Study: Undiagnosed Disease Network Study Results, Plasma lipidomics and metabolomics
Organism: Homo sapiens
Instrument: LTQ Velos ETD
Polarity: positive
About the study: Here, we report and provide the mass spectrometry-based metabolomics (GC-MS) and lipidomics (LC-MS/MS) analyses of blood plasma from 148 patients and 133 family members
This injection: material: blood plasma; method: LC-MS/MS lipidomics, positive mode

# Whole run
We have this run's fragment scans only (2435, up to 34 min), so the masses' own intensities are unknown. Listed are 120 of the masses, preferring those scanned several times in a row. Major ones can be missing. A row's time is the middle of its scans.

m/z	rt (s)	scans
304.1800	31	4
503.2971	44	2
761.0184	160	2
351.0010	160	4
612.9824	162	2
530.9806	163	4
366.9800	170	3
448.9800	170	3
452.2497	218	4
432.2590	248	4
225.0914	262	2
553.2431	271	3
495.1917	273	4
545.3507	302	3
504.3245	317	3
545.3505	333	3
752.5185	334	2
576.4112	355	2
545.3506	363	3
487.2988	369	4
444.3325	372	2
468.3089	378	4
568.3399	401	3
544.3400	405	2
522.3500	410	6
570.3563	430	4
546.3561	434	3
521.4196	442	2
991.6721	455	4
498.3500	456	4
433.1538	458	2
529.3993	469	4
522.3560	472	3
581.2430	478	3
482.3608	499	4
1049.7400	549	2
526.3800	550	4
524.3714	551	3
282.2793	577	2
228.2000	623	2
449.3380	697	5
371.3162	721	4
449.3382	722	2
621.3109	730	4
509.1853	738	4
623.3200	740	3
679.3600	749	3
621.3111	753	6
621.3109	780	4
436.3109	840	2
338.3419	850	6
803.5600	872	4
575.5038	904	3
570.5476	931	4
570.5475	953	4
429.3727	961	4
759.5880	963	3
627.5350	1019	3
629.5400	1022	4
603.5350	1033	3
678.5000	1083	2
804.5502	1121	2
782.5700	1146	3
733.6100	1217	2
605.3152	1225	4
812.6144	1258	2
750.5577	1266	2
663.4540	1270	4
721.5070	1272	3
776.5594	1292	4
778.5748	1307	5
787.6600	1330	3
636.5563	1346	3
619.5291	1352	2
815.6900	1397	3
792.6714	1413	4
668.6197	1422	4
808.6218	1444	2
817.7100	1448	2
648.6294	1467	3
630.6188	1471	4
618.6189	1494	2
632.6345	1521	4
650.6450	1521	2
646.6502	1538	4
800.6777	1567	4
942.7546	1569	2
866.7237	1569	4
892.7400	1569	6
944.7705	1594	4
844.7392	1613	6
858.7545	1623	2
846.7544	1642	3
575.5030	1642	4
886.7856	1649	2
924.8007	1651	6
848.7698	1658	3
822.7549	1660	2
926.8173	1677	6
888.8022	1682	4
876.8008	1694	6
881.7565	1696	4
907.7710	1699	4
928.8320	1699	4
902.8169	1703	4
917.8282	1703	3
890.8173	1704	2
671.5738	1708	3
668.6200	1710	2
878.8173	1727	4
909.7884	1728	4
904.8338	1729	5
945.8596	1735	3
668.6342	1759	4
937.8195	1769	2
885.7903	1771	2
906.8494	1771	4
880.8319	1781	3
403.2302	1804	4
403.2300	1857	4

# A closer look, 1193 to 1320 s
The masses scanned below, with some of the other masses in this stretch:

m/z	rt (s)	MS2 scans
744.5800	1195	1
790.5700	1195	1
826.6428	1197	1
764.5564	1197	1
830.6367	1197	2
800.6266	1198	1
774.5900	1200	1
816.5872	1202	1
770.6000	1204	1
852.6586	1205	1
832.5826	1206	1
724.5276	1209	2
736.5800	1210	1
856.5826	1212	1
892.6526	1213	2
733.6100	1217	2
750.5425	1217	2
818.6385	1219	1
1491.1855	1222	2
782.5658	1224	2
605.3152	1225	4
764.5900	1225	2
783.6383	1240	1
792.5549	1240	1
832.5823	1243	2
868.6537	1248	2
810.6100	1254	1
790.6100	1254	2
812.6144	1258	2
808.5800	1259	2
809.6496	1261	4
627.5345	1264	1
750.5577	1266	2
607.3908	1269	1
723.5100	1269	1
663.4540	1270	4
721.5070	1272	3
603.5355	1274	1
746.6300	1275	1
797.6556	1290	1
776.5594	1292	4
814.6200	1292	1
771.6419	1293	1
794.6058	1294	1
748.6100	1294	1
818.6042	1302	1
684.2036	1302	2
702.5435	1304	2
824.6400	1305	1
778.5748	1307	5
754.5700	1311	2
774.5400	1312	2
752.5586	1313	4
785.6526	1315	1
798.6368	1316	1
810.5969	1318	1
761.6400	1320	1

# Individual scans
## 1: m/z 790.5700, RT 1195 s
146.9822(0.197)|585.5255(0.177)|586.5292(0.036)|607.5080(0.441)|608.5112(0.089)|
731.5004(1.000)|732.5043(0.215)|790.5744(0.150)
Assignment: Ion C44H82NNaO7P+, likely [M+Na]+ of C44H82NO7P; structure open. Estimated probability 0.77.
Assigned peaks:
- 790.5744 C44H82NNaO7P+ (precursor)
- 731.5004 C41H73NaO7P+ (loss of C3H9N)
- 585.5255 C39H69O3+
- 146.9822 C2H5NaO4P+

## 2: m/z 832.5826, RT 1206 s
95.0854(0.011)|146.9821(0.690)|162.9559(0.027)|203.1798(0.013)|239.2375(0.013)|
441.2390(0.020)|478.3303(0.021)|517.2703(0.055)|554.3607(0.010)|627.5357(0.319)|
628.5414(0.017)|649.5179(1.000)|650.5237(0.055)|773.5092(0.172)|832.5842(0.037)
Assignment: Composition C46H84NNaO8P+; not identified further. Estimated probability 0.91. Class: Glycerophospholipids.
Assigned peaks:
- 832.5842 C46H84NNaO8P+ (precursor)
- 773.5092 C43H75NaO8P+ (loss of C3H9N)
- 517.2703 C27H43NaO6P+
- 146.9821 C2H5NaO4P+

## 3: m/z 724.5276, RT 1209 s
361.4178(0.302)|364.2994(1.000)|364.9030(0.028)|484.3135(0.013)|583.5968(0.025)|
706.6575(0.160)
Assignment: Tentative composition C41H75NO7P+. Estimated probability 0.85.

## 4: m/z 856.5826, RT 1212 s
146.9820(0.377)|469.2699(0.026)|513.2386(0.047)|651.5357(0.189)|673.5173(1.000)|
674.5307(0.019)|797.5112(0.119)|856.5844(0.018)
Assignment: A weak lead: PC 40:6, C48H84NO8P, [M+Na]+. Estimated probability 0.61.
Assigned peaks:
- 856.5844 C48H84NNaO8P+ (precursor)
- 797.5112 C45H75NaO8P+ (loss of C3H9N)
- 513.2386 C27H39NaO6P+
- 146.9820 C2H5NaO4P+

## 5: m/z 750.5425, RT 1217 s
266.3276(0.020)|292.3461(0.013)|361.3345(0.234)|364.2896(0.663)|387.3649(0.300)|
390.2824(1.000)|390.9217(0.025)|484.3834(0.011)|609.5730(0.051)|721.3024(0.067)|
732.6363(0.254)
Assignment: Tentative composition C43H77NO7P+. A better scan would help confirm this.

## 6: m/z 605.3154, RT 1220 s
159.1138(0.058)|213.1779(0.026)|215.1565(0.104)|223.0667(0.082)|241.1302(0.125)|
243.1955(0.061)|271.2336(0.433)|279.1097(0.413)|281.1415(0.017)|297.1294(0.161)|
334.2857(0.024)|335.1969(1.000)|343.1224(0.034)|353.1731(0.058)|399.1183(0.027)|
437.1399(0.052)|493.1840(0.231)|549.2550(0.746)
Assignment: Composition C33H51O6P2+; not identified further. A better scan would help confirm this.

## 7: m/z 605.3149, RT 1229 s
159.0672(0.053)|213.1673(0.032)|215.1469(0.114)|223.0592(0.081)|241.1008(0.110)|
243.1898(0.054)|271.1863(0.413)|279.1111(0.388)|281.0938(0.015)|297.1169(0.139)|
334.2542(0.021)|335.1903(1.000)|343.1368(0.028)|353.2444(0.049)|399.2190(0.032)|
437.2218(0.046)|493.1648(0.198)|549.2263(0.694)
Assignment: Composition C33H51O6P2+; not identified further. A better scan would help confirm this.

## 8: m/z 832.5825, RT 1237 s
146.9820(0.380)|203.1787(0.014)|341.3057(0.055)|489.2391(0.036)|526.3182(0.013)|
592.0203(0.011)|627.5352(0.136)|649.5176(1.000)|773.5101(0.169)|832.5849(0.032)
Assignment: A weak lead: PC 38:4, C46H84NO8P, [M+Na]+. Estimated probability 0.50.
Assigned peaks:
- 832.5849 C46H84NNaO8P+ (precursor)
- 773.5101 C43H75NaO8P+ (loss of C3H9N)
- 341.3057 C21H41O3+
- 146.9820 C2H5NaO4P+

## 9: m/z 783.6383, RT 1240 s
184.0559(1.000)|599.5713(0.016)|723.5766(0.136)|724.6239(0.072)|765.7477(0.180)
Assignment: Tentative composition C45H88N2O6P+. A better scan would help confirm this. Some main peaks are unassigned, so the spectrum may be mixed.

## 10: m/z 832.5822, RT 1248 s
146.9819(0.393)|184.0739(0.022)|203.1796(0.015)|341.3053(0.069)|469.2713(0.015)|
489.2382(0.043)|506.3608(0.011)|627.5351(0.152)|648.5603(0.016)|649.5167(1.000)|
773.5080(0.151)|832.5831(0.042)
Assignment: A weak lead: PC 38:4, C46H84NO8P, [M+Na]+. Estimated probability 0.50.
Assigned peaks:
- 832.5831 C46H84NNaO8P+ (precursor)
- 773.5080 C43H75NaO8P+ (loss of C3H9N)
- 489.2382 C25H39NaO6P+
- 341.3053 C21H41O3+
- 146.9819 C2H5NaO4P+

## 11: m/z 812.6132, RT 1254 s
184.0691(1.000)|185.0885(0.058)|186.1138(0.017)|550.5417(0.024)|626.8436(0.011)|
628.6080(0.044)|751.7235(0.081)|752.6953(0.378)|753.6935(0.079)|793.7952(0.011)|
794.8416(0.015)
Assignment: Tentative composition C46H87NO8P+. A better scan would help confirm this.

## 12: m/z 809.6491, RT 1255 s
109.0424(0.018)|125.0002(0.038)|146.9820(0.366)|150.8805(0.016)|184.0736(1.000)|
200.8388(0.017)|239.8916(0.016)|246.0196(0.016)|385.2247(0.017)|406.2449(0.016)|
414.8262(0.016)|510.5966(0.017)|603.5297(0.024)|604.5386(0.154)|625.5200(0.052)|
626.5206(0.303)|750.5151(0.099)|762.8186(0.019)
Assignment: A weak lead: SM 42:4;O2, C47H89N2O6P, [M+H]+. A better scan would help confirm this. Estimated probability 0.54.
Assigned peaks:
- 184.0736 C5H15NO4P+

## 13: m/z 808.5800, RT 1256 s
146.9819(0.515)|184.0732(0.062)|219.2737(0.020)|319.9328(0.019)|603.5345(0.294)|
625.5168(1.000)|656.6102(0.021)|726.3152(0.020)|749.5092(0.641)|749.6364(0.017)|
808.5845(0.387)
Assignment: Tentative composition C44H84NNaO8P+. Estimated probability 0.64. Class: Glycerophospholipids.
Assigned peaks:
- 808.5845 C44H84NNaO8P+ (precursor)
- 749.5092 C41H75NaO8P+ (loss of C3H9N)
- 146.9819 C2H5NaO4P+

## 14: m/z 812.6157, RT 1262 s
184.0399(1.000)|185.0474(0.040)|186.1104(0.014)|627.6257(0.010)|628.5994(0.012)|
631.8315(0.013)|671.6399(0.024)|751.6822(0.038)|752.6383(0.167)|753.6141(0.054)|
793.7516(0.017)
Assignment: Probably PC 38:3, C46H86NO8P, as [M+H]+. A better scan would help confirm this. Estimated probability 0.74.
Assigned peaks:
- 753.6141 C45H86O6P+ (loss of CHNO2)
- 184.0399 C11H6NO2+

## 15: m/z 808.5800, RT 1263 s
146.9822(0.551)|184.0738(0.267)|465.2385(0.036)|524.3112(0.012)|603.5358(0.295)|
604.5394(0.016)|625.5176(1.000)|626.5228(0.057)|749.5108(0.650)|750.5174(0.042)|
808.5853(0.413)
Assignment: Composition C44H84NNaO8P+; not identified further. Estimated probability 0.95.
Assigned peaks:
- 808.5853 C44H84NNaO8P+ (precursor)
- 749.5108 C41H75NaO8P+ (loss of C3H9N)
- 603.5358 C39H71O4+
- 146.9822 C2H5NaO4P+

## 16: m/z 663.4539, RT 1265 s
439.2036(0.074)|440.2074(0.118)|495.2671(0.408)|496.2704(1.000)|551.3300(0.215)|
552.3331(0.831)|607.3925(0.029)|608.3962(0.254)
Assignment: [M+H]+ of C42H63O4P, probably Tris(2,4-di-tert-butylphenyl)phosphate, CC(C)(C)c1ccc(OP(=O)(Oc2ccc(C(C)(C)C)cc2C(C)(C)C)Oc2ccc(C(C)(C)C)cc2C(C)(C)C)c(C(C)(C)C)c1.

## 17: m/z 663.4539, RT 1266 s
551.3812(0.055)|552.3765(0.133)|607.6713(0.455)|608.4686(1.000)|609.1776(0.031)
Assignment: Composition C42H64O4P+; not identified further. A better scan would help confirm this. Some main peaks are unassigned, so the spectrum may be mixed.

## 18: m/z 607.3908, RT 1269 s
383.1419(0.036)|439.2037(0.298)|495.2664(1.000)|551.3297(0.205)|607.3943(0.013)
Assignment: Ion C38H56O4P+, likely [M+H]+ of C38H55O4P; structure open. Estimated probability 0.88.
Assigned peaks:
- 607.3943 C38H56O4P+ (precursor)
- 551.3297 C34H48O4P+ (loss of C4H8)
- 495.2664 C30H40O4P+
- 439.2037 C26H32O4P+
Possible structures for C38H55O4P [M+H]+ (probability):
- 0.16 CC(C)(C)c1ccc(OP(=O)(Oc2ccc(C(C)(C)C)cc2C(C)(C)C)Oc2ccc(C(C)(C)C)cc2C(C)(C)C)cc1 (in silico)
- 0.04 (2-tert-butylphenyl) bis(2,4-ditert-butylphenyl) phosphate, CC(C)(C)c1ccc(OP(=O)(Oc2ccccc2C(C)(C)C)Oc2ccc(C(C)(C)C)cc2C(C)(C)C)c(C(C)(C)C)c1
- 0.80 something else

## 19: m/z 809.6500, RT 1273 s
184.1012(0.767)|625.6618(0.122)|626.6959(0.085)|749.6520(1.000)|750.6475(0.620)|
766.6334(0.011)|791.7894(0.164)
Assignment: Tentative composition C47H90N2O6P+. A better scan would help confirm this.

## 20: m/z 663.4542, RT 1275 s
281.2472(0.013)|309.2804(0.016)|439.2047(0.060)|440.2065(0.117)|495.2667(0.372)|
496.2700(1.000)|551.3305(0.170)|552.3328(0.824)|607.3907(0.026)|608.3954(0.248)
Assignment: [M+H]+ of C42H63O4P, probably Tris(2,4-di-tert-butylphenyl)phosphate, CC(C)(C)c1ccc(OP(=O)(Oc2ccc(C(C)(C)C)cc2C(C)(C)C)Oc2ccc(C(C)(C)C)cc2C(C)(C)C)c(C(C)(C)C)c1.

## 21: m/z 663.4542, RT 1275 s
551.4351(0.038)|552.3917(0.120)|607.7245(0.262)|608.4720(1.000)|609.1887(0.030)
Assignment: Composition C42H64O4P+; not identified further. A better scan would help confirm this. Some main peaks are unassigned, so the spectrum may be mixed.

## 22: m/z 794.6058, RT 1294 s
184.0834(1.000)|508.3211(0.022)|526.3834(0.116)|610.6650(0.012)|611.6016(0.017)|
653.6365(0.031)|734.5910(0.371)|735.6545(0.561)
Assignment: Tentative composition C46H85NO7P+. Some main peaks are unassigned, so the spectrum may be mixed.

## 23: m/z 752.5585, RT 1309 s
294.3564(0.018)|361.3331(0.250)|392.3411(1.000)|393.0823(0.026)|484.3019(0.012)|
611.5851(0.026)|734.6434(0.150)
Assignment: Tentative composition C43H79NO7P+. A better scan would help confirm this. Estimated probability 0.69.
Assigned peaks:
- 361.3331 C21H45O4+

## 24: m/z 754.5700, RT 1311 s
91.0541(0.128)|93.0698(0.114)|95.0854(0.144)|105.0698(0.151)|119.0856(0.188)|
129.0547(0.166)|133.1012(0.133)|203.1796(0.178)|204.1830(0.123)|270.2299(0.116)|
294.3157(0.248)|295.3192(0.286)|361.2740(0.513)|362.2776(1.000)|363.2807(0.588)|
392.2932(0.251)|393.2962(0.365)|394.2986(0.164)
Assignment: Low-mass fragments fit 133.1012 C10H13+, 129.0547 C6H9O3+, 119.0856 C9H11+, 105.0698 C8H9+, 95.0854 C7H11+, 93.0698 C7H9+, 91.0541 C7H7+. No confident formula. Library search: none.

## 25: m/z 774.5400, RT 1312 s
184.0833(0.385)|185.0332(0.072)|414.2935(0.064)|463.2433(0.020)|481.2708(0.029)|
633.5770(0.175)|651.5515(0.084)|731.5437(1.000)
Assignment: Tentative composition C45H77NO7P+. A better scan would help confirm this.

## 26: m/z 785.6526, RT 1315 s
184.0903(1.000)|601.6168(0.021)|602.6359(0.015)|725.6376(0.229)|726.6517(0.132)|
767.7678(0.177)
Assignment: Tentative composition C45H90N2O6P+.

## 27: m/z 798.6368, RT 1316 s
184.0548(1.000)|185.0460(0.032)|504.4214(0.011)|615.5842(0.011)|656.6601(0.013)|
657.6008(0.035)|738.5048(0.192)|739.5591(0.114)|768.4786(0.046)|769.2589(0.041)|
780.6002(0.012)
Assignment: Tentative composition C46H89NO7P+. Some main peaks are unassigned, so the spectrum may be mixed.

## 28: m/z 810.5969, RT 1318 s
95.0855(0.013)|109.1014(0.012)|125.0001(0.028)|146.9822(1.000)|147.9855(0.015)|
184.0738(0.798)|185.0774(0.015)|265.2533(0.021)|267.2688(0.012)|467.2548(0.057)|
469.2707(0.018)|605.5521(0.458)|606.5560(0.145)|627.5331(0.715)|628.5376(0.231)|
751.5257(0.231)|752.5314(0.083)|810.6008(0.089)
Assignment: Tentative composition C44H86NNaO8P+. A better scan would help confirm this. Estimated probability 0.88.
Assigned peaks:
- 810.6008 C44H86NNaO8P+ (precursor)
- 751.5257 C41H77NaO8P+ (loss of C3H9N)
- 605.5521 C39H73O4+
- 467.2548 C23H41NaO6P+
- 146.9822 C2H5NaO4P+

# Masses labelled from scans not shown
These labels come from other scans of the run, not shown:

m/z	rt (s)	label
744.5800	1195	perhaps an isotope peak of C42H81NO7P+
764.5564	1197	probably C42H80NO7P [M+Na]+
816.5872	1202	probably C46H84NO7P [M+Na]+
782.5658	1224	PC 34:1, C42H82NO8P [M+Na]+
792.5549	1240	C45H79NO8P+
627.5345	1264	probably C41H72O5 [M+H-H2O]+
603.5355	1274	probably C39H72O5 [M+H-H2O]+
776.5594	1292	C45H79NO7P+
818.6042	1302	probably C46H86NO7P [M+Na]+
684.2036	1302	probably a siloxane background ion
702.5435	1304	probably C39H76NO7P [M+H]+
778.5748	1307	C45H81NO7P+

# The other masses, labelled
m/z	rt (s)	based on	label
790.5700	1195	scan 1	probably C44H82NO7P [M+Na]+
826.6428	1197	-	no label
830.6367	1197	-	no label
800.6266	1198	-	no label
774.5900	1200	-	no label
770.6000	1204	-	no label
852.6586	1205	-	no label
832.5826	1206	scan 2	C46H84NNaO8P+
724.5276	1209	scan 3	tentatively C41H75NO7P+
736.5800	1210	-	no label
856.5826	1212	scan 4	tentatively PC 40:6, C48H84NO8P [M+Na]+
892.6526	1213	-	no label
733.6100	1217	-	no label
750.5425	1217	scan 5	tentatively C43H77NO7P+
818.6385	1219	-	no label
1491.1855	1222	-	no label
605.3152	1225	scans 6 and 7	probably C33H51O6P2+
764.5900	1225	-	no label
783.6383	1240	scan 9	tentatively C45H88N2O6P+ (the spectrum may be mixed)
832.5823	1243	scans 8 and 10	tentatively PC 38:4, C46H84NO8P [M+Na]+
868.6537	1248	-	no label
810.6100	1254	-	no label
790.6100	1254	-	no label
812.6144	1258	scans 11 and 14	likely PC 38:3, C46H86NO8P [M+H]+
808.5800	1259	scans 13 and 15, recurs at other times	tentatively C44H84NNaO8P+ (perhaps background, or a peak's tail)
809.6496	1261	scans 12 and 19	tentatively SM 42:4;O2, C47H89N2O6P [M+H]+
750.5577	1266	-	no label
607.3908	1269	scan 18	probably C38H55O4P [M+H]+
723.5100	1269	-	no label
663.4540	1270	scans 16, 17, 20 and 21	likely Tris(2,4-di-tert-butylphenyl)phosphate, C42H63O4P [M+H]+, usually a lab contaminant
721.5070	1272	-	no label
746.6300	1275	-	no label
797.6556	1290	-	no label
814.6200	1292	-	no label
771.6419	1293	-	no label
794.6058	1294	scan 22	tentatively C46H85NO7P+ (the spectrum may be mixed)
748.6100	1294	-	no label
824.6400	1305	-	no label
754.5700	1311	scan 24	no label
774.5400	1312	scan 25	tentatively C45H77NO7P+
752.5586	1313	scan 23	tentatively C43H79NO7P+
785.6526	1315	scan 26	tentatively C45H90N2O6P+
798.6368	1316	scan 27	tentatively C46H89NO7P+ (the spectrum may be mixed)
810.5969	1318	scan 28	tentatively C44H86NNaO8P+
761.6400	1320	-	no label